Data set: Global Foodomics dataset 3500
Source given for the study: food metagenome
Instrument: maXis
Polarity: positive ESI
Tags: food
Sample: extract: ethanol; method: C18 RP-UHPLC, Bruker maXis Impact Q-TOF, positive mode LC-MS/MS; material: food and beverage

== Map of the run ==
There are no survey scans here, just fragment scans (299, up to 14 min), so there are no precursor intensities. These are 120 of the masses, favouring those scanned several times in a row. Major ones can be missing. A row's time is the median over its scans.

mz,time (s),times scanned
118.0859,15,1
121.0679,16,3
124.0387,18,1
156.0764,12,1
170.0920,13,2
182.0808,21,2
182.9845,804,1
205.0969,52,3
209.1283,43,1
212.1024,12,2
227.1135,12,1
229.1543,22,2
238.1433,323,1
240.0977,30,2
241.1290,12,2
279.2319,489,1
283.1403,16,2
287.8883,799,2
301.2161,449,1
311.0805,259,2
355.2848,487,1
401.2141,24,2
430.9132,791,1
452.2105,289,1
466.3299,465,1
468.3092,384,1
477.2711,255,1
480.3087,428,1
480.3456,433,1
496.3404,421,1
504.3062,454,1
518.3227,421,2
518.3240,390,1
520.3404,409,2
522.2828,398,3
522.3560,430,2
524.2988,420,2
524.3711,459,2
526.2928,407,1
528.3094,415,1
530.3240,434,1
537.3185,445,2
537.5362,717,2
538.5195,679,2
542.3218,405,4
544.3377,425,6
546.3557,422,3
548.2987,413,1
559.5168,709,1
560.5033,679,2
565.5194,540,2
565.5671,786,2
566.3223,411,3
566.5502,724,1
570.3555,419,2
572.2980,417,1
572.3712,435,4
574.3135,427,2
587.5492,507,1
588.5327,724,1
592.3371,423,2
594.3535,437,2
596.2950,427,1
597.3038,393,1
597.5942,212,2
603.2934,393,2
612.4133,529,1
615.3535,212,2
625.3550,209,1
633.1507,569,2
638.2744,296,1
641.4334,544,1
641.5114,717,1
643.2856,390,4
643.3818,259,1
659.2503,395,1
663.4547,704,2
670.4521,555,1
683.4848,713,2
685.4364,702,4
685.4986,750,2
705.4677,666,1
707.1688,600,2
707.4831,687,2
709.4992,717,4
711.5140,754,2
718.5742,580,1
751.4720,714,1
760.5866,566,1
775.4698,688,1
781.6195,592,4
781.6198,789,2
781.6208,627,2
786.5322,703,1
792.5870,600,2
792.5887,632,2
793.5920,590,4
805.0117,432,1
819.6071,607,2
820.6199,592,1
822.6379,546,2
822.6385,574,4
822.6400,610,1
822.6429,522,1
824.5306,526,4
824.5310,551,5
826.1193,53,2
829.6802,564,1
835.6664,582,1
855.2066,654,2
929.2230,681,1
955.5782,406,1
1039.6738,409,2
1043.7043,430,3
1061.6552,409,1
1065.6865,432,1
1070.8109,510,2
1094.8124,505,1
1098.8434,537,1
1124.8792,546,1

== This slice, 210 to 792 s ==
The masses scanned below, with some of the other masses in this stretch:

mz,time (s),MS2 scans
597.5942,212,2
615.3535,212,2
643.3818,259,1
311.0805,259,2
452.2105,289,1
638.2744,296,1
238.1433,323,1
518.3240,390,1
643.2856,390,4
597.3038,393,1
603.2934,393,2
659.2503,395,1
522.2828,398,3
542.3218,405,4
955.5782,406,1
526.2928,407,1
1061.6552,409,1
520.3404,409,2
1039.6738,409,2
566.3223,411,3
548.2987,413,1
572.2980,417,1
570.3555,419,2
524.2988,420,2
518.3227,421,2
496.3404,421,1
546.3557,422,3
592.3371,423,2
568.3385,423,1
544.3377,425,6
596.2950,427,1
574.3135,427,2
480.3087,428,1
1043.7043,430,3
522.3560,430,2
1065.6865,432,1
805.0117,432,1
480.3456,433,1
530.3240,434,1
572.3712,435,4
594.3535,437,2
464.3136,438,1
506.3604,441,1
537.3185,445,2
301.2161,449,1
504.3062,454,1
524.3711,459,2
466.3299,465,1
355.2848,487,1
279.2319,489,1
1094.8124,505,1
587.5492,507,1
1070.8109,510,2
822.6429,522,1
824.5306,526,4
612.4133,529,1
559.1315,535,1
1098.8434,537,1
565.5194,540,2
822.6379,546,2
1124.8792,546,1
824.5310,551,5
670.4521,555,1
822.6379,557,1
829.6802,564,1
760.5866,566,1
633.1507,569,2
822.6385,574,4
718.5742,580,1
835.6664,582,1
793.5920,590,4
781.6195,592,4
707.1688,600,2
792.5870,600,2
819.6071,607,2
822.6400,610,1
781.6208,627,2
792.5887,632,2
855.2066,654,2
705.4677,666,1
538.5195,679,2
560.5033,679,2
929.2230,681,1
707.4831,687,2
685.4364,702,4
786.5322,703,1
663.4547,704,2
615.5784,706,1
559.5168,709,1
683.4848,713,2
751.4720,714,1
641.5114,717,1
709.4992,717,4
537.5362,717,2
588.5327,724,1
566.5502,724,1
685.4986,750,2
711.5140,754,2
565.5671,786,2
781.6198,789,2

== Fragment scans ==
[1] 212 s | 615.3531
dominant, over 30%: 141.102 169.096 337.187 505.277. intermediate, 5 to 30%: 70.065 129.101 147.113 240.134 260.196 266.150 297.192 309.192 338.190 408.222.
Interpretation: Low-mass fragments fit 70.065 C4H8N+. Often a marker: 70.065 (proline immonium); isomers are possible.

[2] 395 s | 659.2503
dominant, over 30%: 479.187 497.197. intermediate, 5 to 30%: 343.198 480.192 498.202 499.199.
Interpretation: Losses from the precursor: C6H10O5 to 497.197, C6H12O6 to 479.187.

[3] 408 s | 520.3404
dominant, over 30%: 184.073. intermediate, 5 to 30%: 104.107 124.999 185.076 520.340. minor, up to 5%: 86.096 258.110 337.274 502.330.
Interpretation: [M+H]+ of LPC 18:2, C26H50NO7P (rule-based lipid annotation).
Peaks:
  86.096 = C5H12N+
  104.107 = C5H14NO+
  124.999 = C2H6O4P+
  502.330 = C26H49NO6P+ (loss of H2O)
  520.340 = C26H51NO7P+ (precursor)

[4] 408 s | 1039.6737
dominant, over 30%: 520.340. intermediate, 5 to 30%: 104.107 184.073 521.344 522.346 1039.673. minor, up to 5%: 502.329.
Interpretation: Appears at about the same time as scan 3, and together they fit one molecule, C26H50NO7P, as [M+H]+ there and [2M+H]+ here. The ion is then C52H101N2O14P2+.

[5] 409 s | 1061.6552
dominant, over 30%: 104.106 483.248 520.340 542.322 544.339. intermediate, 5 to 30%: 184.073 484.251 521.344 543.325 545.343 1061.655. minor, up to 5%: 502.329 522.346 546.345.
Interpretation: Comes out with scan 3, and together they fit one molecule, C26H50NO7P, as [M+H]+ there and [2M+Na]+ here. That would make the ion C52H100N2NaO14P2+.

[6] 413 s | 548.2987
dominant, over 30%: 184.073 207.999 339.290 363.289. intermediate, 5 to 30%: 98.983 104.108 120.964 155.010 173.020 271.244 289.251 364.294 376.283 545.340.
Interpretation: A weak lead: LPS 20:3, C26H46NO9P, [M+H]+. (p = 0.66).
Peaks:
  98.983 = H4O4P+
  155.010 = C3H8O5P+
  173.020 = C3H10O6P+
  207.999 = C5H7NO6P+
  289.251 = C20H33O+
  339.290 = C24H37N+•
  363.289 = C23H39O3+ (loss of C3H8NO6P)
  376.283 = C23H38NO3+ (loss of C3H9O6P)

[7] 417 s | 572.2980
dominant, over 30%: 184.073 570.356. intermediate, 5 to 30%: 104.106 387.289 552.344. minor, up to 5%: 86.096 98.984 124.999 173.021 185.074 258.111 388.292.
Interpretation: A weak lead: LPS 22:5, C28H46NO9P, [M+H]+. A better scan would help confirm this. (p = 0.62).
Peaks:
  104.106 = C5H14NO+
  124.999 = C2H6O4P+
  387.289 = C25H39O3+ (loss of C3H8NO6P)

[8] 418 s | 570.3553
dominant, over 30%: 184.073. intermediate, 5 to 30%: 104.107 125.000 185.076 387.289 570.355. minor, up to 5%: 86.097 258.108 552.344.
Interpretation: Fragments are those of a lysophosphatidylcholine. Mass fits LPC 22:5, C30H52NO7P, as [M+H]+.
Peaks:
  104.107 = C5H14NO+
  125.000 = C2H6O4P+
  387.289 = C25H39O3+ (loss of C5H14NO4P)
  552.344 = C30H51NO6P+ (loss of H2O)
  570.355 = C30H53NO7P+ (precursor)

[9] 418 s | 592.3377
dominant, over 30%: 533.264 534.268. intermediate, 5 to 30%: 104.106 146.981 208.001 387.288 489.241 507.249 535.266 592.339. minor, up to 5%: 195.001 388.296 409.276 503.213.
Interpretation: Appears at about the same time as scan 8, and the two masses fit one molecule, C30H52NO7P, as [M+H]+ there and [M+Na]+ here. A weak lead: LPC 22:5, C30H52NO7P, [M+Na]+. (p = 0.54).
Peaks:
  104.106 = C5H14NO+
  146.981 = C2H5NaO4P+
  387.288 = C25H39O3+
  533.264 = C27H43NaO7P+ (loss of C3H9N)
  592.339 = C30H52NNaO7P+ (precursor)

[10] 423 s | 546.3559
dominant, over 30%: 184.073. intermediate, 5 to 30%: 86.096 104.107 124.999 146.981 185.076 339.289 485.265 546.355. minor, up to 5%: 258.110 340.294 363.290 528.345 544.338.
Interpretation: Probably LPC 20:3, C28H52NO7P, as [M+H]+. (p = 0.73).
Peaks:
  86.096 = C5H12N+
  104.107 = C5H14NO+
  124.999 = C2H6O4P+
  339.289 = C21H39O3+
  528.345 = C28H51NO6P+ (loss of H2O)
  546.355 = C28H53NO7P+ (precursor)

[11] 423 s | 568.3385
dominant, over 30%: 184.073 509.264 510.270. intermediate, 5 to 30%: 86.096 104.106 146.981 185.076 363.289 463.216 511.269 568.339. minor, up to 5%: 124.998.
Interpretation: Comes out with scan 10, and the two masses fit one molecule, C28H52NO7P, as [M+H]+ there and [M+Na]+ here. So this ion is probably C28H52NNaO7P+.
Peaks:
  86.096 = C5H12N+
  104.106 = C5H14NO+
  146.981 = C2H5NaO4P+
  363.289 = C23H39O3+
  509.264 = C25H43NaO7P+ (loss of C3H9N)
  568.339 = C28H52NNaO7P+ (precursor)

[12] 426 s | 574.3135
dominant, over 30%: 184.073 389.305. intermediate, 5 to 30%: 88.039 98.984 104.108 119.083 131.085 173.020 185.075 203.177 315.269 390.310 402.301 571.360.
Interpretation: A weak lead: LPS 22:4, C28H48NO9P, [M+H]+. (p = 0.60).
Peaks:
  88.039 = C3H6NO2+
  98.984 = H4O4P+
  131.085 = C10H11+
  173.020 = C3H10O6P+
  389.305 = C25H41O3+ (loss of C3H8NO6P)

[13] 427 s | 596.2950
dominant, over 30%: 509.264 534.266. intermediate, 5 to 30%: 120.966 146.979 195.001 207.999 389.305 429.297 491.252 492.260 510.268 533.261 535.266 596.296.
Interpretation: Comes out with scan 12, and the two masses fit one molecule, C28H48NO9P, as [M+H]+ there and [M+Na]+ here. A weak lead: LPS 22:4, C28H48NO9P, [M+Na]+. (p = 0.52).
Peaks:
  195.001 = C3H9NaO6P+
  389.305 = C25H41O3+
  533.261 = C27H43NaO7P+ (loss of CH5NO2)
  596.296 = C28H48NNaO9P+ (precursor)

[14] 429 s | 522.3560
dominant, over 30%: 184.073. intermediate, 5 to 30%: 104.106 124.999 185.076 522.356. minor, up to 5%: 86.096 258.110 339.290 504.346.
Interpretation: [M+H]+ of LPC 18:1, C26H52NO7P (rule-based lipid annotation). The chain is known only by its carbons and double bonds.
Peaks:
  104.106 = C5H14NO+
  124.999 = C2H6O4P+
  339.290 = C21H39O3+ (loss of C5H14NO4P)
  504.346 = C26H51NO6P+ (loss of H2O)
  522.356 = C26H53NO7P+ (precursor)

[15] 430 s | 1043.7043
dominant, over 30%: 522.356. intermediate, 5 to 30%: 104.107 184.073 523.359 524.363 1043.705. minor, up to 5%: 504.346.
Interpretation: Comes out with scan 14, and the two masses fit one molecule, C26H52NO7P, as [M+H]+ there and [2M+H]+ here. So this ion is probably C52H105N2O14P2+.

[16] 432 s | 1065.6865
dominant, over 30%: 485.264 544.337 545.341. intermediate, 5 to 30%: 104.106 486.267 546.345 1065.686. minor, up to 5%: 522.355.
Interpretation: Appears at about the same time as scan 14, and the two masses fit one molecule, C26H52NO7P, as [M+H]+ there and [2M+Na]+ here. That would make the ion C52H104N2NaO14P2+.

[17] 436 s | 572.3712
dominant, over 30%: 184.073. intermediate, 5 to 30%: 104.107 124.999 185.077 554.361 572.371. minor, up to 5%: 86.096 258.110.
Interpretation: [M+H]+ of LPC 22:4, C30H54NO7P (rule-based lipid annotation).
Peaks:
  104.107 = C5H14NO+
  124.999 = C2H6O4P+
  258.110 = C8H21NO6P+
  554.361 = C30H53NO6P+ (loss of H2O)
  572.371 = C30H55NO7P+ (precursor)

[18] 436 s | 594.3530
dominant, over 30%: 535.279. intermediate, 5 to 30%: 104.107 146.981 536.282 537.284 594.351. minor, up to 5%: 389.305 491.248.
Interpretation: Comes out with scan 17, and the two masses fit one molecule, C30H54NO7P, as [M+H]+ there and [M+Na]+ here. A weak lead: LPC 22:4, C30H54NO7P, [M+Na]+. (p = 0.53).
Peaks:
  104.107 = C5H14NO+
  146.981 = C2H5NaO4P+
  389.305 = C25H41O3+
  535.279 = C27H45NaO7P+ (loss of C3H9N)
  594.351 = C30H54NNaO7P+ (precursor)

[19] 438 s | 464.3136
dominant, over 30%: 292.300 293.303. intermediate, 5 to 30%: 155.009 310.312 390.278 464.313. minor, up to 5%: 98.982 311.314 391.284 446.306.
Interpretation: A weak lead: LPE O-18:2, C23H46NO6P, [M+H]+. A better scan would help confirm this. (p = 0.52).
Peaks:
  155.009 = C3H8O5P+
  292.300 = C20H38N+ (loss of C3H9O6P)
  464.313 = C23H47NO6P+ (precursor)

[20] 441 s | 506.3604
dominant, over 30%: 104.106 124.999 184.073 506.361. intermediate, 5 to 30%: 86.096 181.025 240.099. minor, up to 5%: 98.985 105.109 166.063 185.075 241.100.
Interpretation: A weak lead: LPC O-18:2, C26H52NO6P, [M+H]+. (p = 0.51).
Peaks:
  86.096 = C5H12N+
  104.106 = C5H14NO+
  124.999 = C2H6O4P+
  166.063 = C5H13NO3P+
  181.025 = C5H10O5P+
  240.099 = C8H19NO5P+
  506.361 = C26H53NO6P+ (precursor)

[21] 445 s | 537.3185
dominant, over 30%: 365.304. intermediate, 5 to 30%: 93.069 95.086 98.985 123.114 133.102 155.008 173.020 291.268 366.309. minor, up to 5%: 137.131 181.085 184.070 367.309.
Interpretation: A weak lead: LPG 20:2, C26H49O9P, [M+H]+. (p = 0.60).
Peaks:
  93.069 = C7H9+
  95.086 = C7H11+
  98.985 = H4O4P+
  137.131 = C10H17+
  173.020 = C3H10O6P+
  181.085 = C10H13O3+
  291.268 = C20H35O+
  365.304 = C23H41O3+ (loss of C3H9O6P)

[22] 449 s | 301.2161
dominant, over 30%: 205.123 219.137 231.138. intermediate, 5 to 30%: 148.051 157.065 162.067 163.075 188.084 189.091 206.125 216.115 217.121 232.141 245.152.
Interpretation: Ion formula C20H29O2+; adduct and structure open. (p = 1.00).
Structure candidates for C20H28O2 [M+H]+, most likely first:
  C=C(C)c1cc2c(c(OC)c1O)C1(C)CCCC(C)(C)C1C2 (0.09)
  COc1c(C(C)C)cc2c(c1O)C1=C(CC2)C(C)(C)CCC1 (in silico) (0.03)
  not listed (0.88)
Peaks:
  148.051 = C9H8O2+•
  157.065 = C11H9O+ (loss of C9H20O)
  162.067 = C10H10O2+•
  163.075 = C10H11O2+ (loss of C10H18)
  189.091 = C12H13O2+ (loss of C8H16)
  216.115 = C14H16O2+•
  217.121 = C14H17O2+ (loss of C6H12)
  219.137 = C14H19O2+ (loss of C6H10)
  231.138 = C15H19O2+ (loss of C5H10)
  245.152 = C16H21O2+ (loss of C4H8)

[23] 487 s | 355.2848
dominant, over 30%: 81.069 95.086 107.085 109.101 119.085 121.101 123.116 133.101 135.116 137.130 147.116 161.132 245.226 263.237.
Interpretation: Likely formula C21H38O4 ([M+H]+, ion C21H39O4+). (p = 0.96).
Peaks:
  81.069 = C6H9+
  95.086 = C7H11+
  107.085 = C8H11+
  109.101 = C8H13+
  119.085 = C9H11+
  121.101 = C9H13+
  123.116 = C9H15+
  133.101 = C10H13+
  135.116 = C10H15+
  147.116 = C11H15+
  161.132 = C12H17+
  245.226 = C18H29+
  263.237 = C18H31O+ (loss of C3H8O3)

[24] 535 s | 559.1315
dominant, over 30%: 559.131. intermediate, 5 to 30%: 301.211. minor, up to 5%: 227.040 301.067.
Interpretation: Likely siloxane background ion. A better scan would help confirm this. (p = 0.93)

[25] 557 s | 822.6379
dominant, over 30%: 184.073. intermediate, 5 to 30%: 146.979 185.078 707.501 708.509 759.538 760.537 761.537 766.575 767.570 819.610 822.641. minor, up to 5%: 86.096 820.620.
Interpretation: Likely formula C48H88NO7P ([M+H]+, ion C48H89NO7P+). (p = 0.84).
Peaks:
  707.501 = C41H72O7P+ (loss of C7H17N)
  766.575 = C44H81NO7P+ (loss of C4H8)
  822.641 = C48H89NO7P+ (precursor)

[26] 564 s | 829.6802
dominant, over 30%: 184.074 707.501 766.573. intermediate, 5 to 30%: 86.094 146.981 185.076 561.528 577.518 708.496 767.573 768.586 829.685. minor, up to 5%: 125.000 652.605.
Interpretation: Ion formula C47H94N2O7P+; adduct and structure open.

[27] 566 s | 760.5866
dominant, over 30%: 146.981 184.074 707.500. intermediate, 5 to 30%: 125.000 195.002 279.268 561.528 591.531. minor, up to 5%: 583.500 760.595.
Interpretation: Probably PC 34:1, C42H82NO8P, as [M+H]+. (p = 0.81).
Peaks:
  125.000 = C2H6O4P+
  279.268 = C19H35O+
  591.531 = C38H71O4+ (loss of C4H12NO4P)

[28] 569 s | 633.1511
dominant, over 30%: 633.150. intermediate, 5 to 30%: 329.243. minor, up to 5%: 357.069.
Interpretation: Likely siloxane background ion. A better scan would help confirm this. (p = 0.93)

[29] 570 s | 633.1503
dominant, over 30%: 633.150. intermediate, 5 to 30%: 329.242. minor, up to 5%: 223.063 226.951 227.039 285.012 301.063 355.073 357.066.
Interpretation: Likely siloxane background ion. A better scan would help confirm this. (p = 0.93)

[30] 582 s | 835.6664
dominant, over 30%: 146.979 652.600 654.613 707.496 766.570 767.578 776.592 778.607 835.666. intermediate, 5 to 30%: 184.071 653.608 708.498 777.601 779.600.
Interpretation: Ion formula C47H93N2NaO6P+; adduct and structure open. (p = 0.97).
Peaks:
  776.592 = C44H84NNaO6P+ (loss of C3H9N)
  778.607 = C44H86NNaO6P+ (loss of C3H7N)
  779.600 = C43H85N2NaO6P+ (loss of C4H8)
  835.666 = C47H93N2NaO6P+ (precursor)

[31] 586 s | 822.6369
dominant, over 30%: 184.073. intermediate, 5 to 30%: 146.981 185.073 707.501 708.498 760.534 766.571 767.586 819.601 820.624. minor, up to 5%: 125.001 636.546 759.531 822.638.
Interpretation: Likely formula C48H88NO7P ([M+H]+, ion C48H89NO7P+). (p = 0.85).
Peaks:
  707.501 = C41H72O7P+ (loss of C7H17N)
  766.571 = C44H81NO7P+ (loss of C4H8)
  822.638 = C48H89NO7P+ (precursor)

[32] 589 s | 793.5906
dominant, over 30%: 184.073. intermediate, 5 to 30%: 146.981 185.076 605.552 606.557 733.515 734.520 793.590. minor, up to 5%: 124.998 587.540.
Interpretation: Best ion formula, uncertain: C45H82N2O7P+. This ion alone may not settle the call. (p = 0.52).
Peaks:
  733.515 = C43H74O7P+ (loss of C2H8N2)
  793.590 = C45H82N2O7P+ (precursor)

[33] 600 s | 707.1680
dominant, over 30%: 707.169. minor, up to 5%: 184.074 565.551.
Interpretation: Likely siloxane background ion. A better scan would help confirm this. (p = 0.93)

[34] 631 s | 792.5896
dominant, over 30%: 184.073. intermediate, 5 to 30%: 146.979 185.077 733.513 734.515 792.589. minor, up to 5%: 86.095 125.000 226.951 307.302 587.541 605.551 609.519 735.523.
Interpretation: Best ion formula, uncertain: C46H83NO7P+. A better scan would help confirm this. (p = 0.69).
Peaks:
  733.513 = C43H74O7P+ (loss of C3H9N)
  792.589 = C46H83NO7P+ (precursor)

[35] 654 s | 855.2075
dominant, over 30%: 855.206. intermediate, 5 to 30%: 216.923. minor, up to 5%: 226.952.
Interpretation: Likely siloxane background ion. A better scan would help confirm this. (p = 0.93)

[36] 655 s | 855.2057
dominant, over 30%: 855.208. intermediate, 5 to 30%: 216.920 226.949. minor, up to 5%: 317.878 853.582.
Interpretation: Likely siloxane background ion. A better scan would help confirm this. (p = 0.93)

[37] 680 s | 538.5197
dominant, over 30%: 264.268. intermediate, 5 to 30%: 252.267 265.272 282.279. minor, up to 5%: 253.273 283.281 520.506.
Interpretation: The fragments point to ceramide: Cer 18:1;O2/16:0, C34H67NO3, [M+H]+.
Peaks:
  252.267 = C17H34N+
  264.268 = C18H34N+
  282.279 = C18H36NO+

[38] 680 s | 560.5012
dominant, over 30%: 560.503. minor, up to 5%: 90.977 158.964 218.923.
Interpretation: Elutes with scan 37, and together they fit one molecule, C34H67NO3, as [M+H]+ there and [M+Na]+ here. From this scan alone: Best ion formula, uncertain: C36H66NO3+. A better scan would help confirm this.

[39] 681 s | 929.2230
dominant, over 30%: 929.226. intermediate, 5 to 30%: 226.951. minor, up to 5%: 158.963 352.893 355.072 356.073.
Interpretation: Likely siloxane background ion. A better scan would help confirm this. (p = 0.93)

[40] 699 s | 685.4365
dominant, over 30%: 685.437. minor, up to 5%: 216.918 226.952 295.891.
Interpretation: Ion formula C42H63NaO4P+; adduct and structure open. This ion alone may not settle the call.

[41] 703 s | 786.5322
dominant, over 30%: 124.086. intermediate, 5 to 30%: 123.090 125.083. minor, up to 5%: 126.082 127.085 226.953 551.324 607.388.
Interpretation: Best ion formula, uncertain: C42H77NO10P+. A better scan would help confirm this. Much of the strong signal is not assigned to this ion.

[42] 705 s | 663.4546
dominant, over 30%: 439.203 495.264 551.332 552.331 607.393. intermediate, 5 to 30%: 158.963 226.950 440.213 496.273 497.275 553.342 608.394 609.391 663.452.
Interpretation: Putatively Tris(2,4-di-tert-butylphenyl)phosphate (C42H63O4P, [M+H]+): CC(C)(C)c1ccc(OP(=O)(Oc2ccc(C(C)(C)C)cc2C(C)(C)C)Oc2ccc(C(C)(C)C)cc2C(C)(C)C)c(C(C)(C)C)c1. Compound class: Organic acids and derivatives / Organic phosphoric acids and derivatives.
Peaks:
  439.203 = C26H32O4P+
  495.264 = C30H40O4P+ (loss of C12H24)
  496.273 = C30H41O4P+•
  663.452 = C42H64O4P+ (precursor)

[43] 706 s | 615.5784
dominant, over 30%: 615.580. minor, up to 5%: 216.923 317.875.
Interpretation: Best ion formula, uncertain: C38H76N2NaO2+. A better scan would help confirm this.

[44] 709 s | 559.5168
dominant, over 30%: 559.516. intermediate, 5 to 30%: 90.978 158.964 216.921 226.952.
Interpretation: Likely inorganic or metal-containing ion. (p = 0.80)

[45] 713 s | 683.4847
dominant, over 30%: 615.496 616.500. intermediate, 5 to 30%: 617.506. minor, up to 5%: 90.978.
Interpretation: Ranked ion formulas (unconfirmed): C46H67O2S+, score 0.10.

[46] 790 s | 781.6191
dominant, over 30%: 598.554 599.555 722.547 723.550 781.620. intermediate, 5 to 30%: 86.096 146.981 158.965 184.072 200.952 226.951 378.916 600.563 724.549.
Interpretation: Likely formula C43H87N2O6P ([M+Na]+, ion C43H87N2NaO6P+). (p = 0.86).
Peaks:
  86.096 = C5H12N+
  146.981 = C2H5NaO4P+
  722.547 = C40H78NNaO6P+ (loss of C3H9N)
  781.620 = C43H87N2NaO6P+ (precursor)

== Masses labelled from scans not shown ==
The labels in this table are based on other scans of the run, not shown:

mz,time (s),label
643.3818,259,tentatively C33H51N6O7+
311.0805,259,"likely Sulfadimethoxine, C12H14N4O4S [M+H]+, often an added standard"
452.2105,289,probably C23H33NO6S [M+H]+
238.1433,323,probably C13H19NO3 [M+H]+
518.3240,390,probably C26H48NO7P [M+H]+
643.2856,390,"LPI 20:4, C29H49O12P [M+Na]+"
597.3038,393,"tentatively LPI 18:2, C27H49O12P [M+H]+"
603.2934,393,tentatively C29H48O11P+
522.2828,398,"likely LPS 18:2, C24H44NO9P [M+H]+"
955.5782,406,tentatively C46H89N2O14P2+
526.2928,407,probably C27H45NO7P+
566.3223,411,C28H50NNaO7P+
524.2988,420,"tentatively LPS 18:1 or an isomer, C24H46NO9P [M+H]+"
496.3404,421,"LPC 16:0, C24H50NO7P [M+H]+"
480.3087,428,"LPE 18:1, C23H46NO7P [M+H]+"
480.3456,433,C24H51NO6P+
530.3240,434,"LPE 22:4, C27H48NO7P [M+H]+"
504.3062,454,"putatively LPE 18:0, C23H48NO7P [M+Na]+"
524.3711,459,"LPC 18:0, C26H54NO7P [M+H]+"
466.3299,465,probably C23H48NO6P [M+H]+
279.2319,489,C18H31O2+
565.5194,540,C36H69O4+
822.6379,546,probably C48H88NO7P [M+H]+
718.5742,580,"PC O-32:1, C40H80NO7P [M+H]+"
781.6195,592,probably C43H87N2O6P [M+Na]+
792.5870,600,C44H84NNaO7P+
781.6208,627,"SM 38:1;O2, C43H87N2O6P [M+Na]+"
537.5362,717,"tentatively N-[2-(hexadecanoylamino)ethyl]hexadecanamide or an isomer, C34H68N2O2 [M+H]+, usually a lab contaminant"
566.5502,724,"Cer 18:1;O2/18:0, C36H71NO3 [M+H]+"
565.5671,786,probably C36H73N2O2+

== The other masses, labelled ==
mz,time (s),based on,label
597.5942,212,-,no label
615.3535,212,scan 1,no label
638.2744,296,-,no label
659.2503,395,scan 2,no label
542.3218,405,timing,probably [M+Na]+ of the molecule that gives 520.3404 (LPC 18:2)
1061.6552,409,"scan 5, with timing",probably [2M+Na]+ of the molecule that gives 520.3404 (LPC 18:2)
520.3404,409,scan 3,"LPC 18:2, C26H50NO7P [M+H]+"
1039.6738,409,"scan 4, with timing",probably [2M+H]+ of the molecule that gives 520.3404 (LPC 18:2)
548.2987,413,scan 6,"tentatively LPS 20:3, C26H46NO9P [M+H]+"
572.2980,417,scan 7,"tentatively LPS 22:5, C28H46NO9P [M+H]+"
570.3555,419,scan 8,"LPC 22:5, C30H52NO7P [M+H]+"
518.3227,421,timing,probably [M+Na]+ of the molecule that gives 496.3404 (LPC 16:0)
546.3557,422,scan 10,"likely LPC 20:3, C28H52NO7P [M+H]+"
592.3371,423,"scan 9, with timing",probably [M+Na]+ of the molecule that gives 570.3555 (LPC 22:5)
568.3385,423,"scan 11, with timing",probably [M+Na]+ of the molecule that gives 546.3557 (likely LPC 20:3)
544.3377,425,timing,probably [M+Na]+ of the molecule that gives 522.3560 (LPC 18:1)
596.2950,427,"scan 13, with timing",probably [M+Na]+ of the molecule that gives 574.3135 (tentatively LPS 22:4)
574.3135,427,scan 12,"tentatively LPS 22:4, C28H48NO9P [M+H]+"
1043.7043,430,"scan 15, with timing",probably [2M+H]+ of the molecule that gives 522.3560 (LPC 18:1)
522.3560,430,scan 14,"LPC 18:1, C26H52NO7P [M+H]+"
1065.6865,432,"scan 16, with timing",probably [2M+Na]+ of the molecule that gives 522.3560 (LPC 18:1)
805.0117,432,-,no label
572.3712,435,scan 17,"LPC 22:4, C30H54NO7P [M+H]+"
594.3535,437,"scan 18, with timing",probably [M+Na]+ of the molecule that gives 572.3712 (LPC 22:4)
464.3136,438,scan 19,"tentatively LPE O-18:2, C23H46NO6P [M+H]+"
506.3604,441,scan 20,"tentatively LPC O-18:2, C26H52NO6P [M+H]+"
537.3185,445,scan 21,"tentatively LPG 20:2, C26H49O9P [M+H]+"
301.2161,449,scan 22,C20H29O2+
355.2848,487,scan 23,probably C21H38O4 [M+H]+
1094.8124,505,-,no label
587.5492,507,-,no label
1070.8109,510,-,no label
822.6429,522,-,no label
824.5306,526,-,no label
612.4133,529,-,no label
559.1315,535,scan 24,probably a siloxane background ion
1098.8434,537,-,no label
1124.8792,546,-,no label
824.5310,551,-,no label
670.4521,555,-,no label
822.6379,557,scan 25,probably C48H88NO7P [M+H]+
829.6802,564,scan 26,probably C47H94N2O7P+
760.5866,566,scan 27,"likely PC 34:1, C42H82NO8P [M+H]+"
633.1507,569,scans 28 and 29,probably a siloxane background ion
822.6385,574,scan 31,probably C48H88NO7P [M+H]+
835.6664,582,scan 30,C47H93N2NaO6P+
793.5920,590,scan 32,tentatively C45H82N2O7P+
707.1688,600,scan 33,probably a siloxane background ion
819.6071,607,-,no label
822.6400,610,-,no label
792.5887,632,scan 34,tentatively C46H83NO7P+
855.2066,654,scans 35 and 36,probably a siloxane background ion
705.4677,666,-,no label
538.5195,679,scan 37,"Cer 18:1;O2/16:0, C34H67NO3 [M+H]+"
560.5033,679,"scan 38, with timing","tentatively C36H66NO3+, though it may just be [M+Na]+ of the molecule that gives 538.5195 (Cer 18:1;O2/16:0)"
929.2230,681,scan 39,probably a siloxane background ion
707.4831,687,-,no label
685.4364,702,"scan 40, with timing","probably [M+Na]+ of the molecule that gives 663.4547 (putatively Tris(2,4-di-tert-butylphenyl)phosphate), usually a lab contaminant"
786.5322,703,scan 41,tentatively C42H77NO10P+ (the spectrum may be mixed)
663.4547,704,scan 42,"putatively Tris(2,4-di-tert-butylphenyl)phosphate, C42H63O4P [M+H]+, usually a lab contaminant"
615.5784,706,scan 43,tentatively C38H76N2NaO2+
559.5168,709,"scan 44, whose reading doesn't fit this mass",no label
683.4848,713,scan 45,no label
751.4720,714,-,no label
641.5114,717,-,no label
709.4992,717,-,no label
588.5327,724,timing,probably [M+Na]+ of the molecule that gives 566.5502 (Cer 18:1;O2/18:0)
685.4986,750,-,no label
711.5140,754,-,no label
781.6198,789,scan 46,probably C43H87N2O6P [M+Na]+

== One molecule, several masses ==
- At 409 s, 4 masses probably come from one molecule, LPC 18:2 (C26H50NO7P): 520.3404 [M+H]+, 542.3218 [M+Na]+, 1039.6738 [2M+H]+ and 1061.6552 [2M+Na]+.
- At 419 s, 2 masses probably come from one molecule, LPC 22:5 (C30H52NO7P): 570.3555 [M+H]+ and 592.3371 [M+Na]+.
- At 421 s, 2 masses probably come from one molecule, LPC 16:0 (C24H50NO7P): 496.3404 [M+H]+ and 518.3227 [M+Na]+.
- At 422 s, 2 masses probably come from one molecule, likely LPC 20:3 (C28H52NO7P): 546.3557 [M+H]+ and 568.3385 [M+Na]+.
- At 427 s, 2 masses probably come from one molecule, tentatively LPS 22:4 (C28H48NO9P): 574.3135 [M+H]+ and 596.2950 [M+Na]+.
- At 430 s, 4 masses probably come from one molecule, LPC 18:1 (C26H52NO7P): 522.3560 [M+H]+, 544.3377 [M+Na]+, 1043.7043 [2M+H]+ and 1065.6865 [2M+Na]+.
- At 435 s, 2 masses probably come from one molecule, LPC 22:4 (C30H54NO7P): 572.3712 [M+H]+ and 594.3535 [M+Na]+.
- At 704 s, 2 masses probably come from one molecule, putatively Tris(2,4-di-tert-butylphenyl)phosphate (C42H63O4P), usually a lab contaminant: 663.4547 [M+H]+ and 685.4364 [M+Na]+.
- At 724 s, 2 masses probably come from one molecule, Cer 18:1;O2/18:0 (C36H71NO3): 566.5502 [M+H]+ and 588.5327 [M+Na]+.